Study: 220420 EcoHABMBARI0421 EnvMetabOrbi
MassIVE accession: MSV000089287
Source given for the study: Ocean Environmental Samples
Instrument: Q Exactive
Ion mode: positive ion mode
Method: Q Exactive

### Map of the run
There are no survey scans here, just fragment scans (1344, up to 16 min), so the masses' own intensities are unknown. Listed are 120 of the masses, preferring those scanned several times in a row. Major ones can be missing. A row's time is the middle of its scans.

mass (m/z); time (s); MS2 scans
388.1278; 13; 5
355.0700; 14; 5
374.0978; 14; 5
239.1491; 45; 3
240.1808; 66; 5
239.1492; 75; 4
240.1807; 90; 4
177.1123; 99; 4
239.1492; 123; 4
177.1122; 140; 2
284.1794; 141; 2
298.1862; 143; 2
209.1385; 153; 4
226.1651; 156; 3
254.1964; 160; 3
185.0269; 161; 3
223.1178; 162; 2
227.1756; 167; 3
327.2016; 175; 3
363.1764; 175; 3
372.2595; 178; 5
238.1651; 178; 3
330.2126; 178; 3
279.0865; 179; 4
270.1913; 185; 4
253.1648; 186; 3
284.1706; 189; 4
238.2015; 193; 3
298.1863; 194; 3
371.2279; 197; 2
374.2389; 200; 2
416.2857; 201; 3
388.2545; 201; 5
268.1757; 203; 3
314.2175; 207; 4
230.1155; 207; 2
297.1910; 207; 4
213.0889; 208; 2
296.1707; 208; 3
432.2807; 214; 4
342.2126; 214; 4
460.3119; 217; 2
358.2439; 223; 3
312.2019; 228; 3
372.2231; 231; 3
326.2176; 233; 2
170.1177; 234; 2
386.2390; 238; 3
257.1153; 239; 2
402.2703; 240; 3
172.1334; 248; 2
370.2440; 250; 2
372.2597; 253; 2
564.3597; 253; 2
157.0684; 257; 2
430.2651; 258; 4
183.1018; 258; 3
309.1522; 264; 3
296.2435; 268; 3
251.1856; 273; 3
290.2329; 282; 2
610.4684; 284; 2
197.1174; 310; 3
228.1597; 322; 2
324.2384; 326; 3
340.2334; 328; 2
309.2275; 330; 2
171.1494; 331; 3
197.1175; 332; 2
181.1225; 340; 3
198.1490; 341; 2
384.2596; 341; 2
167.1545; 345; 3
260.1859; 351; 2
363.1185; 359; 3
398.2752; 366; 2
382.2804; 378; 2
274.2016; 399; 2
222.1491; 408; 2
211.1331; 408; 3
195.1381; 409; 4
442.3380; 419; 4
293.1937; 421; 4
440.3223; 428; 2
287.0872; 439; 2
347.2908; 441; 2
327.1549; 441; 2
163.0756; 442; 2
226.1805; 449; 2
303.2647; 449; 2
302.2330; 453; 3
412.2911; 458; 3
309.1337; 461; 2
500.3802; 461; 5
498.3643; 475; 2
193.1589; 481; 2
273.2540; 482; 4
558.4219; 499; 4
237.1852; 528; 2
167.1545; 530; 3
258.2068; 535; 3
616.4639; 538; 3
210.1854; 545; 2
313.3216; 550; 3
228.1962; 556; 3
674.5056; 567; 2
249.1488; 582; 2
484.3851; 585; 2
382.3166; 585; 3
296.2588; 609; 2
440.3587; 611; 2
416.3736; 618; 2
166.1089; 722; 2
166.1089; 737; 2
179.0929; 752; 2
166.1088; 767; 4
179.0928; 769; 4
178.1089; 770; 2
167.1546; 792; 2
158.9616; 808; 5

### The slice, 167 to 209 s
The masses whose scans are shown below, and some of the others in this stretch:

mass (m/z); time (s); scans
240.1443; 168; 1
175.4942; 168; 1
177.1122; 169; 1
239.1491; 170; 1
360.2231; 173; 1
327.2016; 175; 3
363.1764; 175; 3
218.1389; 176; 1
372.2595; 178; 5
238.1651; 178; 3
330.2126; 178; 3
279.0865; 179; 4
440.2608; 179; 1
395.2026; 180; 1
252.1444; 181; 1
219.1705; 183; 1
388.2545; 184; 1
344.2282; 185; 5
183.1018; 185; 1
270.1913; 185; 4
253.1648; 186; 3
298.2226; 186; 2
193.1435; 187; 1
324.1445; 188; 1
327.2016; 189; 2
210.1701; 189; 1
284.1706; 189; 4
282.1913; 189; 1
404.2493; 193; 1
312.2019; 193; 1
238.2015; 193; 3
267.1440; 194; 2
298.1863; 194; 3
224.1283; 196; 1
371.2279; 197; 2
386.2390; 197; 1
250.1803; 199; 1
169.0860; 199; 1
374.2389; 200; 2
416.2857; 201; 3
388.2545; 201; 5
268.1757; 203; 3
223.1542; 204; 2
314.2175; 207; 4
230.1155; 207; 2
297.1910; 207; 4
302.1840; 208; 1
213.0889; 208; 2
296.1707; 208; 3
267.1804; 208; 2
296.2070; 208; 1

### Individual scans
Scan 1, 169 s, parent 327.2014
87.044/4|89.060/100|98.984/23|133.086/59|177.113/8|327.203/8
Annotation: heptaethylene glycol, OCCOCCOCCOCCOCCOCCOCCO; C14H30O8, [M+H]+. No standard was run.
Possible structures for C14H30O8 [M+H]+ (probability): 0.97 heptaethylene glycol, OCCOCCOCCOCCOCCOCCOCCO; 0.03 other

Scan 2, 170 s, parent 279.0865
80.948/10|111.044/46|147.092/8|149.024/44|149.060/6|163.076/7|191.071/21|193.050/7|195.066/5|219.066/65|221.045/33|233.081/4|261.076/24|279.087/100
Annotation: Ion C14H15O6+, likely [M+H]+ of C14H14O6; structure open.

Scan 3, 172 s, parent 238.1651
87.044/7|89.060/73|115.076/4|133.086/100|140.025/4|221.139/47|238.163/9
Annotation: Ion formula C10H24NO5+; adduct and structure open.

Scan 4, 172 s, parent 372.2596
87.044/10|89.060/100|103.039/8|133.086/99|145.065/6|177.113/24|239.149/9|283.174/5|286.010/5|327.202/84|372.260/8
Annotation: Ion C16H38NO8+, likely [M+NH4]+ of C16H34O8; structure open.
Possible structures for C16H34O8 [M+NH4]+ (probability): 0.20 CCOCCOCCOCCOCCOCCOCCOCCO; 0.80 other

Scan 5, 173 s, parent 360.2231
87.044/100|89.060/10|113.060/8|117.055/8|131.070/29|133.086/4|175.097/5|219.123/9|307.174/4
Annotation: Fragments with one fitting formula: 131.070 C6H11O3+, 117.055 C5H9O3+, 113.060 C6H9O2+, 89.060 C4H9O2+, 87.044 C4H7O2+. No formula scored well. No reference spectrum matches.

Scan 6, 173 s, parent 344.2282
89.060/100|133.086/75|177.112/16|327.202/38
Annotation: Fragment formulas: 327.202 C14H31O8+, 177.112 C8H17O4+, 133.086 C6H13O3+, 89.060 C4H9O2+. heptaethylene glycol, OCCOCCOCCOCCOCCOCCOCCO; C14H30O8, [M+NH4]+. No standard was run.
Possible structures for C14H30O8 [M+NH4]+ (probability): 0.96 heptaethylene glycol, OCCOCCOCCOCCOCCOCCOCCO; 0.04 other

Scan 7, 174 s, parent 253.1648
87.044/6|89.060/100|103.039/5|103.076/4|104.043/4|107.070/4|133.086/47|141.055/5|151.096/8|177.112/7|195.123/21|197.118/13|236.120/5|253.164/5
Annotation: Fragment formulas: 195.123 C8H19O5+, 177.112 C8H17O4+, 151.096 C6H15O4+, 133.086 C6H13O3+, 89.060 C4H9O2+, 87.044 C4H7O2+. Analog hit: Tetraethyleneglycol monobutyl ether | CCCCOCCOCCOCCOCCO | [M+H]+ | delta +1.9793 | +O -CH2. (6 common, 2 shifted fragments) So [M+H]+ of C11H24O6. The formula is firmer than the structure.

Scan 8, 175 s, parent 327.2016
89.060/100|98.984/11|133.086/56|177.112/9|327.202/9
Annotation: Assigned ions: 177.112 C8H17O4+, 133.086 C6H13O3+, 89.060 C4H9O2+. heptaethylene glycol, OCCOCCOCCOCCOCCOCCOCCO; C14H30O8, [M+H]+. No standard was run.
Possible structures for C14H30O8 [M+H]+ (probability): 0.98 heptaethylene glycol, OCCOCCOCCOCCOCCOCCOCCO; 0.02 other

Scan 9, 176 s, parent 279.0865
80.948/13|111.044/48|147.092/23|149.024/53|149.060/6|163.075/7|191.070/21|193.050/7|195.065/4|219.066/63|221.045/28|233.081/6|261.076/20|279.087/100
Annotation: Ion C14H15O6+, likely [M+H]+ of C14H14O6; structure open.

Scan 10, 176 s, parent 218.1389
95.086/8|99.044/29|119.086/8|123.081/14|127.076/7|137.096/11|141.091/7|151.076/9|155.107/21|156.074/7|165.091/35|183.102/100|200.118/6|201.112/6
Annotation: Assigned ions: 183.102 C10H15O3+, 165.091 C10H13O2+, 99.044 C5H7O2+. Ion formula C10H20NO4+; adduct and structure open.

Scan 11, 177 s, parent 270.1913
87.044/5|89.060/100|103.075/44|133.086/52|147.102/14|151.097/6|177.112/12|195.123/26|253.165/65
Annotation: Appears at about the same time as scan 7, and the two masses fit one molecule, C11H24O6, as [M+H]+ there and [M+NH4]+ here. 2,5,8,11,14-Pentaoxahexadecan-16-ol, COCCOCCOCCOCCOCCO; C11H24O6, [M+NH4]+. No standard was run.
Possible structures for C11H24O6 [M+NH4]+ (probability): 0.94 2,5,8,11,14-Pentaoxahexadecan-16-ol, COCCOCCOCCOCCOCCO; 0.06 other

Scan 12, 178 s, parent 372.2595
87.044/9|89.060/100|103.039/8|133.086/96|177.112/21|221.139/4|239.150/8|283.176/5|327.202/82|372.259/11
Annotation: Ion C16H38NO8+, likely [M+NH4]+ of C16H34O8; structure open. Likely class: Organooxygen compounds.
Possible structures for C16H34O8 [M+NH4]+ (probability): 0.20 CCOCCOCCOCCOCCOCCOCCOCCO; 0.80 other

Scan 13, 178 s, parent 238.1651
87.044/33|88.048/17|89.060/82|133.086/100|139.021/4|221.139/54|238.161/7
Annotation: Fragments: 221.139 C10H21O5+, 133.086 C6H13O3+, 89.060 C4H9O2+. Ion formula C10H24NO5+; adduct and structure open.

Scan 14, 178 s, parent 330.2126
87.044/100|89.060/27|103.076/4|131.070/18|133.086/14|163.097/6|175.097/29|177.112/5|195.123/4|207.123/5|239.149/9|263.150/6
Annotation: Ion C13H32NO8+, likely [M+NH4]+ of C13H28O8; structure open.
Possible structures for C13H28O8 [M+NH4]+ (probability): 0.06 OCCOCCOCCOCCOCCOCC(O)CO; 0.05 COC(O)COCCOCCOCCOCCOCCO; 0.89 other

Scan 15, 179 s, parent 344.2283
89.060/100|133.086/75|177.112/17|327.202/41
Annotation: heptaethylene glycol, OCCOCCOCCOCCOCCOCCOCCO; C14H30O8, [M+NH4]+. No standard was run.
Possible structures for C14H30O8 [M+NH4]+ (probability): 0.96 heptaethylene glycol, OCCOCCOCCOCCOCCOCCOCCO; 0.04 other

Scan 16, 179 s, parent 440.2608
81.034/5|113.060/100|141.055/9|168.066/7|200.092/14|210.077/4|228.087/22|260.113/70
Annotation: Fragments with one fitting formula: 168.066 C8H10NO3+, 141.055 C7H9O3+, 113.060 C6H9O2+. No formula scored well. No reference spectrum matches.

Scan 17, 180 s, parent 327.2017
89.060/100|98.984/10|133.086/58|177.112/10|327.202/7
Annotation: Ion formula C14H31O8+; adduct and structure open.

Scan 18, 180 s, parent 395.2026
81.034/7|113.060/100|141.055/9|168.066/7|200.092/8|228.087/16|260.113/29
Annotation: Fragments with one fitting formula: 168.066 C8H10NO3+, 141.055 C7H9O3+, 113.060 C6H9O2+, 81.034 C5H5O+. No formula scored well. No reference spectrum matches.

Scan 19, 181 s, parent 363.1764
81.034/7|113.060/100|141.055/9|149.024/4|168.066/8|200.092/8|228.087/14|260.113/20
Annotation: Fragments with one fitting formula: 168.066 C8H10NO3+, 141.055 C7H9O3+, 113.060 C6H9O2+, 81.034 C5H5O+. Tentative formulas, best first: C15H27N2O8+ 0.87. If right, neutral C15H26N2O8, [M+H]+. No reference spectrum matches.

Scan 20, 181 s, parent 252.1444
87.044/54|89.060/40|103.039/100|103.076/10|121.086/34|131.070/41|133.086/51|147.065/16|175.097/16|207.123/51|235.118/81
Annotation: Assigned ions: 235.118 C10H19O6+, 207.123 C9H19O5+, 103.039 C4H7O3+, 87.044 C4H7O2+. Ion formula C10H22NO6+; adduct and structure open.

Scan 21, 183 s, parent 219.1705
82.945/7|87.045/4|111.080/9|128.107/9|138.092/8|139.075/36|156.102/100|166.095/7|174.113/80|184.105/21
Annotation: Mass differences fit C2H7N to 174.113. Ion C10H23N2O3+, likely [M+NH4]+ of C10H19NO3; structure open.

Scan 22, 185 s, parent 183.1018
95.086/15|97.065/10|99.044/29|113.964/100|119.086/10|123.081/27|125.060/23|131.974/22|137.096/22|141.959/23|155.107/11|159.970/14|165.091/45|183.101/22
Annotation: Mass differences fit H2O to 165.091, CO to 155.107, CH2O2 to 137.096, C2H4O2 to 123.081. Ion C10H15O3+, likely [M+H]+ of C10H14O3; structure open.

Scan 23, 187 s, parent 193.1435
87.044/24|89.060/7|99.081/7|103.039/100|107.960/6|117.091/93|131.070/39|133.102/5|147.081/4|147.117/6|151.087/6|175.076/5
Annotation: Ion C9H21O4+, likely [M+H]+ of C9H20O4; structure open.

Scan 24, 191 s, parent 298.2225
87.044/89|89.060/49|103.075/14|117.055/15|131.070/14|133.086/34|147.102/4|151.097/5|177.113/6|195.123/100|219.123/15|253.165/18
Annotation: Mass differences fit C2H7N to 253.165. Best ion formula, uncertain: C13H32NO6+.

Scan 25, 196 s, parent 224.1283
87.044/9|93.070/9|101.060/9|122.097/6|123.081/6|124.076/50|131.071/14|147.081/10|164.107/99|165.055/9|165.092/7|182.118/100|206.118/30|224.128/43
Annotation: Peaks explained: 182.118 C10H16NO2+, 164.107 C10H14NO+. Ion formula C12H18NO3+; adduct and structure open.

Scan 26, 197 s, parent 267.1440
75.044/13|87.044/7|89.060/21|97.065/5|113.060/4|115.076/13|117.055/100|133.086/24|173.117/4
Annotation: Fragments: 133.086 C6H13O3+, 117.055 C5H9O3+, 89.060 C4H9O2+. Ion C11H23O7+, likely [M+H]+ of C11H22O7; structure open. Likely class: Carboxylic acids and derivatives.
Possible structures for C11H22O7 [M+H]+ (probability): 0.37 COC(=O)COCCOCCOCCOCCO; 0.63 other

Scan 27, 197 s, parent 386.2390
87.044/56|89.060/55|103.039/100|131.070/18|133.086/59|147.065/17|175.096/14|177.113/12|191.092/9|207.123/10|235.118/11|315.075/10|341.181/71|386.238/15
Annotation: Peaks explained: 341.181 C14H29O9+, 103.039 C4H7O3+. Ion C16H36NO9+, likely [M+NH4]+ of C16H32O9; structure open.
Possible structures for C16H32O9 [M+NH4]+ (probability): 0.14 CCOC(=O)COCCOCCOCCOCCOCCOCCO; 0.86 other

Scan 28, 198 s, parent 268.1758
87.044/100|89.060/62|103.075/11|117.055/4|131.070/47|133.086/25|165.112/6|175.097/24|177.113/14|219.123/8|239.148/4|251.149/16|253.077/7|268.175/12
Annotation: Ion C11H26NO6+, likely [M+NH4]+ of C11H22O6; structure open.
Possible structures for C11H22O6 [M+NH4]+ (probability): 0.22 COCCOCCOCCOCCOCC=O; 0.14 methyl 3-[2-[2-(2-methoxyethoxy)ethoxy]ethoxy]propanoate, COCCOCCOCCOCCC(=O)OC; 0.64 other

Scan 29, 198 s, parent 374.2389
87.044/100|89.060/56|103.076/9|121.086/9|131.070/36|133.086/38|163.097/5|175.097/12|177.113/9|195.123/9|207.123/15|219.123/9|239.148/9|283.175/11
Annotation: Fragments: 133.086 C6H13O3+, 89.060 C4H9O2+, 87.044 C4H7O2+. Ion C15H36NO9+, likely [M+NH4]+ of C15H32O9; structure open. Likely class: Organooxygen compounds.
Possible structures for C15H32O9 [M+NH4]+ (probability): 0.16 OCCOCCOCCOCCOCCOCCOCC(O)CO; 0.84 other

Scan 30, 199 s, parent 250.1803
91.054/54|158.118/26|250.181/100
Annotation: Assigned ions: 158.118 C8H16NO2+, 91.054 C7H7+. Ion C15H24NO2+, likely [M]+ of C15H24NO2; structure open.
Possible structures (probability): 0.21 C[N+](C)(CCCCCC(=O)O)Cc1ccccc1 as [M]+ (in silico); 0.03 8-(benzylamino)octanoic acid, O=C(O)CCCCCCCNCc1ccccc1 as [M+H]+; 0.76 other

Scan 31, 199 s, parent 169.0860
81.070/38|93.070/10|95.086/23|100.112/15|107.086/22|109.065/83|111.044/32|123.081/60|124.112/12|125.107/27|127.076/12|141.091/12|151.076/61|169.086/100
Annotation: Fragment formulas: 151.076 C9H11O2+, 109.065 C7H9O+. Ion formula C9H13O3+; adduct and structure open.
Possible structures for C9H12O3 [M+H]+ (probability): 0.18 3-methyl-2-(3-oxobutyl)-2H-furan-5-one, CC(=O)CCC1OC(=O)C=C1C; 0.04 Epoxyoxophorone, CC1(C)CC(=O)C2OC2(C)C1=O; 0.03 2-(3-oxobutyl)cyclopentane-1,3-dione, CC(=O)CCC1C(=O)CCC1=O; 0.03 CC(=O)CCC1=C(C)COC1=O (in silico); 0.72 other

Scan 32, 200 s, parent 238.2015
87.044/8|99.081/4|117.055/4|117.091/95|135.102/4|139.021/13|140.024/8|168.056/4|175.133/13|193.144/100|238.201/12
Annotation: Mass differences fit C2H7N to 193.144. Best ion formula, uncertain: C11H28NO4+. The call may need more than this one scan.

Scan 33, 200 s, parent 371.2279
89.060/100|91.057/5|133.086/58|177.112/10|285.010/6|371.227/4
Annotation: Octaethylene glycol, OCCOCCOCCOCCOCCOCCOCCOCCO; C16H34O9, [M+H]+. No standard was run.
Possible structures for C16H34O9 [M+H]+ (probability): 0.92 Octaethylene glycol, OCCOCCOCCOCCOCCOCCOCCOCCO; 0.08 other

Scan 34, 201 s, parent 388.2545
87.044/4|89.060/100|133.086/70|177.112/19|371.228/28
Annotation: Elutes with scan 33, and together they fit one molecule, C16H34O9, as [M+H]+ there and [M+NH4]+ here. Octaethylene glycol, OCCOCCOCCOCCOCCOCCOCCOCCO; C16H34O9, [M+NH4]+. No standard was run. Likely class: Organooxygen compounds.
Possible structures for C16H34O9 [M+NH4]+ (probability): 0.91 Octaethylene glycol, OCCOCCOCCOCCOCCOCCOCCOCCO; 0.09 other

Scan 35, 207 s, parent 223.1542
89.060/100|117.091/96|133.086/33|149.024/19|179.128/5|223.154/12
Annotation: Tentatively 3,6,9,12-Tetraoxatetradecan-1-ol, CCOCCOCCOCCOCCO (C10H22O5, [M+H]+).
Possible structures for C10H22O5 [M+H]+ (probability): 0.56 3,6,9,12-Tetraoxatetradecan-1-ol, CCOCCOCCOCCOCCO; 0.44 other

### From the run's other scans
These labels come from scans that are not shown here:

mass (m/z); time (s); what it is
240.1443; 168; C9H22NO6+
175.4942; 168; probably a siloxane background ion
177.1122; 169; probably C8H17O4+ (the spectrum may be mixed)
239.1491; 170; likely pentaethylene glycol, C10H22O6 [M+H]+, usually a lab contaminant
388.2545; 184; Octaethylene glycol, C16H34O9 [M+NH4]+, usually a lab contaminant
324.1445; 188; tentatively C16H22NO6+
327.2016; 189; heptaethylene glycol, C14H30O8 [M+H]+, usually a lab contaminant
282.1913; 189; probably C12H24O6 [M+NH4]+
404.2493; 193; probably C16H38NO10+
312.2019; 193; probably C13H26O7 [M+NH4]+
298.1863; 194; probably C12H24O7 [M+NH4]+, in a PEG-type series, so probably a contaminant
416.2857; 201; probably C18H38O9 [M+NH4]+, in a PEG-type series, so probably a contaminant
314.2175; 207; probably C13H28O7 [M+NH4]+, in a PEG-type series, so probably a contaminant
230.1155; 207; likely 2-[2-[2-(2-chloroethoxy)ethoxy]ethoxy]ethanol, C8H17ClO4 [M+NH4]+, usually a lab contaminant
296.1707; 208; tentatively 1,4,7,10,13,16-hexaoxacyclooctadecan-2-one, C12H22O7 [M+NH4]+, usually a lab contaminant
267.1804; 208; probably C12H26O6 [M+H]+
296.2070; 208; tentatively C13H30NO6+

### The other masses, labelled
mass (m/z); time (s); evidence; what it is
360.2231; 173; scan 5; not assigned
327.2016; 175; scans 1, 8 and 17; heptaethylene glycol, C14H30O8 [M+H]+, usually a lab contaminant
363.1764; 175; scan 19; not assigned
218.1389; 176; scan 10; C10H20NO4+
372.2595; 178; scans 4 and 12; probably C16H34O8 [M+NH4]+, in a PEG-type series, so probably a contaminant
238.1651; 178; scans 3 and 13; C10H24NO5+
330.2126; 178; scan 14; probably C13H28O8 [M+NH4]+, in a PEG-type series, so probably a contaminant
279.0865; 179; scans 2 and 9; probably C14H14O6 [M+H]+
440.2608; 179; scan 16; not assigned
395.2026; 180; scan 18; not assigned
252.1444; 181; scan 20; C10H22NO6+
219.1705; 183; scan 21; probably C10H19NO3 [M+NH4]+
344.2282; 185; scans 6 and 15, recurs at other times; heptaethylene glycol, C14H30O8 [M+NH4]+, usually a lab contaminant (perhaps background, or a peak's tail)
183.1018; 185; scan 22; probably C10H14O3 [M+H]+
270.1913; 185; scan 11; 2,5,8,11,14-Pentaoxahexadecan-16-ol, C11H24O6 [M+NH4]+, usually a lab contaminant
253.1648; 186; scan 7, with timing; probably [M+H]+ of the molecule that gives 270.1913 (2,5,8,11,14-Pentaoxahexadecan-16-ol), usually a lab contaminant
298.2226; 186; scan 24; tentatively C13H32NO6+
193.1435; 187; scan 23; probably C9H20O4 [M+H]+
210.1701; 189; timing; probably [M+NH4]+ of the molecule that gives 193.1435 (C9H20O4)
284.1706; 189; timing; probably [M+NH4]+ of the molecule that gives 267.1440 (C11H22O7)
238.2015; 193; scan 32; tentatively C11H28NO4+
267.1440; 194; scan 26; probably C11H22O7 [M+H]+
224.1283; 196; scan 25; C12H18NO3+
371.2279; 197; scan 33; Octaethylene glycol, C16H34O9 [M+H]+, usually a lab contaminant
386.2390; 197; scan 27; probably C16H32O9 [M+NH4]+, in a PEG-type series, so probably a contaminant
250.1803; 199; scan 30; probably C15H24NO2 [M]+
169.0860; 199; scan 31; C9H13O3+
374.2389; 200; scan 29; probably C15H32O9 [M+NH4]+, in a PEG-type series, so probably a contaminant
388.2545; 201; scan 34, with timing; probably [M+NH4]+ of the molecule that gives 371.2279 (Octaethylene glycol), usually a lab contaminant
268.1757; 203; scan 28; probably C11H22O6 [M+NH4]+
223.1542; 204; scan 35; tentatively 3,6,9,12-Tetraoxatetradecan-1-ol, C10H22O5 [M+H]+, usually a lab contaminant
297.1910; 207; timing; probably [M+H]+ of the molecule that gives 314.2175 (C13H28O7), in a PEG-type series, so probably a contaminant
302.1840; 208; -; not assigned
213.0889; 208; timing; probably [M+H]+ of the molecule that gives 230.1155 (C8H17ClO4), usually a lab contaminant

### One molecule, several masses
- At 185 s, 2 masses probably come from one molecule, 2,5,8,11,14-Pentaoxahexadecan-16-ol (C11H24O6), usually a lab contaminant: 270.1913 [M+NH4]+ and 253.1648 [M+H]+.
- At 187 s, 2 masses probably come from one molecule, C9H20O4: 193.1435 [M+H]+ and 210.1701 [M+NH4]+.
- At 194 s, 2 masses probably come from one molecule, C11H22O7: 267.1440 [M+H]+ and 284.1706 [M+NH4]+.
- At 197 s, 2 masses probably come from one molecule, Octaethylene glycol (C16H34O9), usually a lab contaminant: 371.2279 [M+H]+ and 388.2545 [M+NH4]+.
- At 207 s, 2 masses probably come from one molecule, C13H28O7, in a PEG-type series, so probably a contaminant: 314.2175 [M+NH4]+ and 297.1910 [M+H]+.
- At 207 s, 2 masses probably come from one molecule, likely 2-[2-[2-(2-chloroethoxy)ethoxy]ethoxy]ethanol (C8H17ClO4), usually a lab contaminant: 230.1155 [M+NH4]+ and 213.0889 [M+H]+.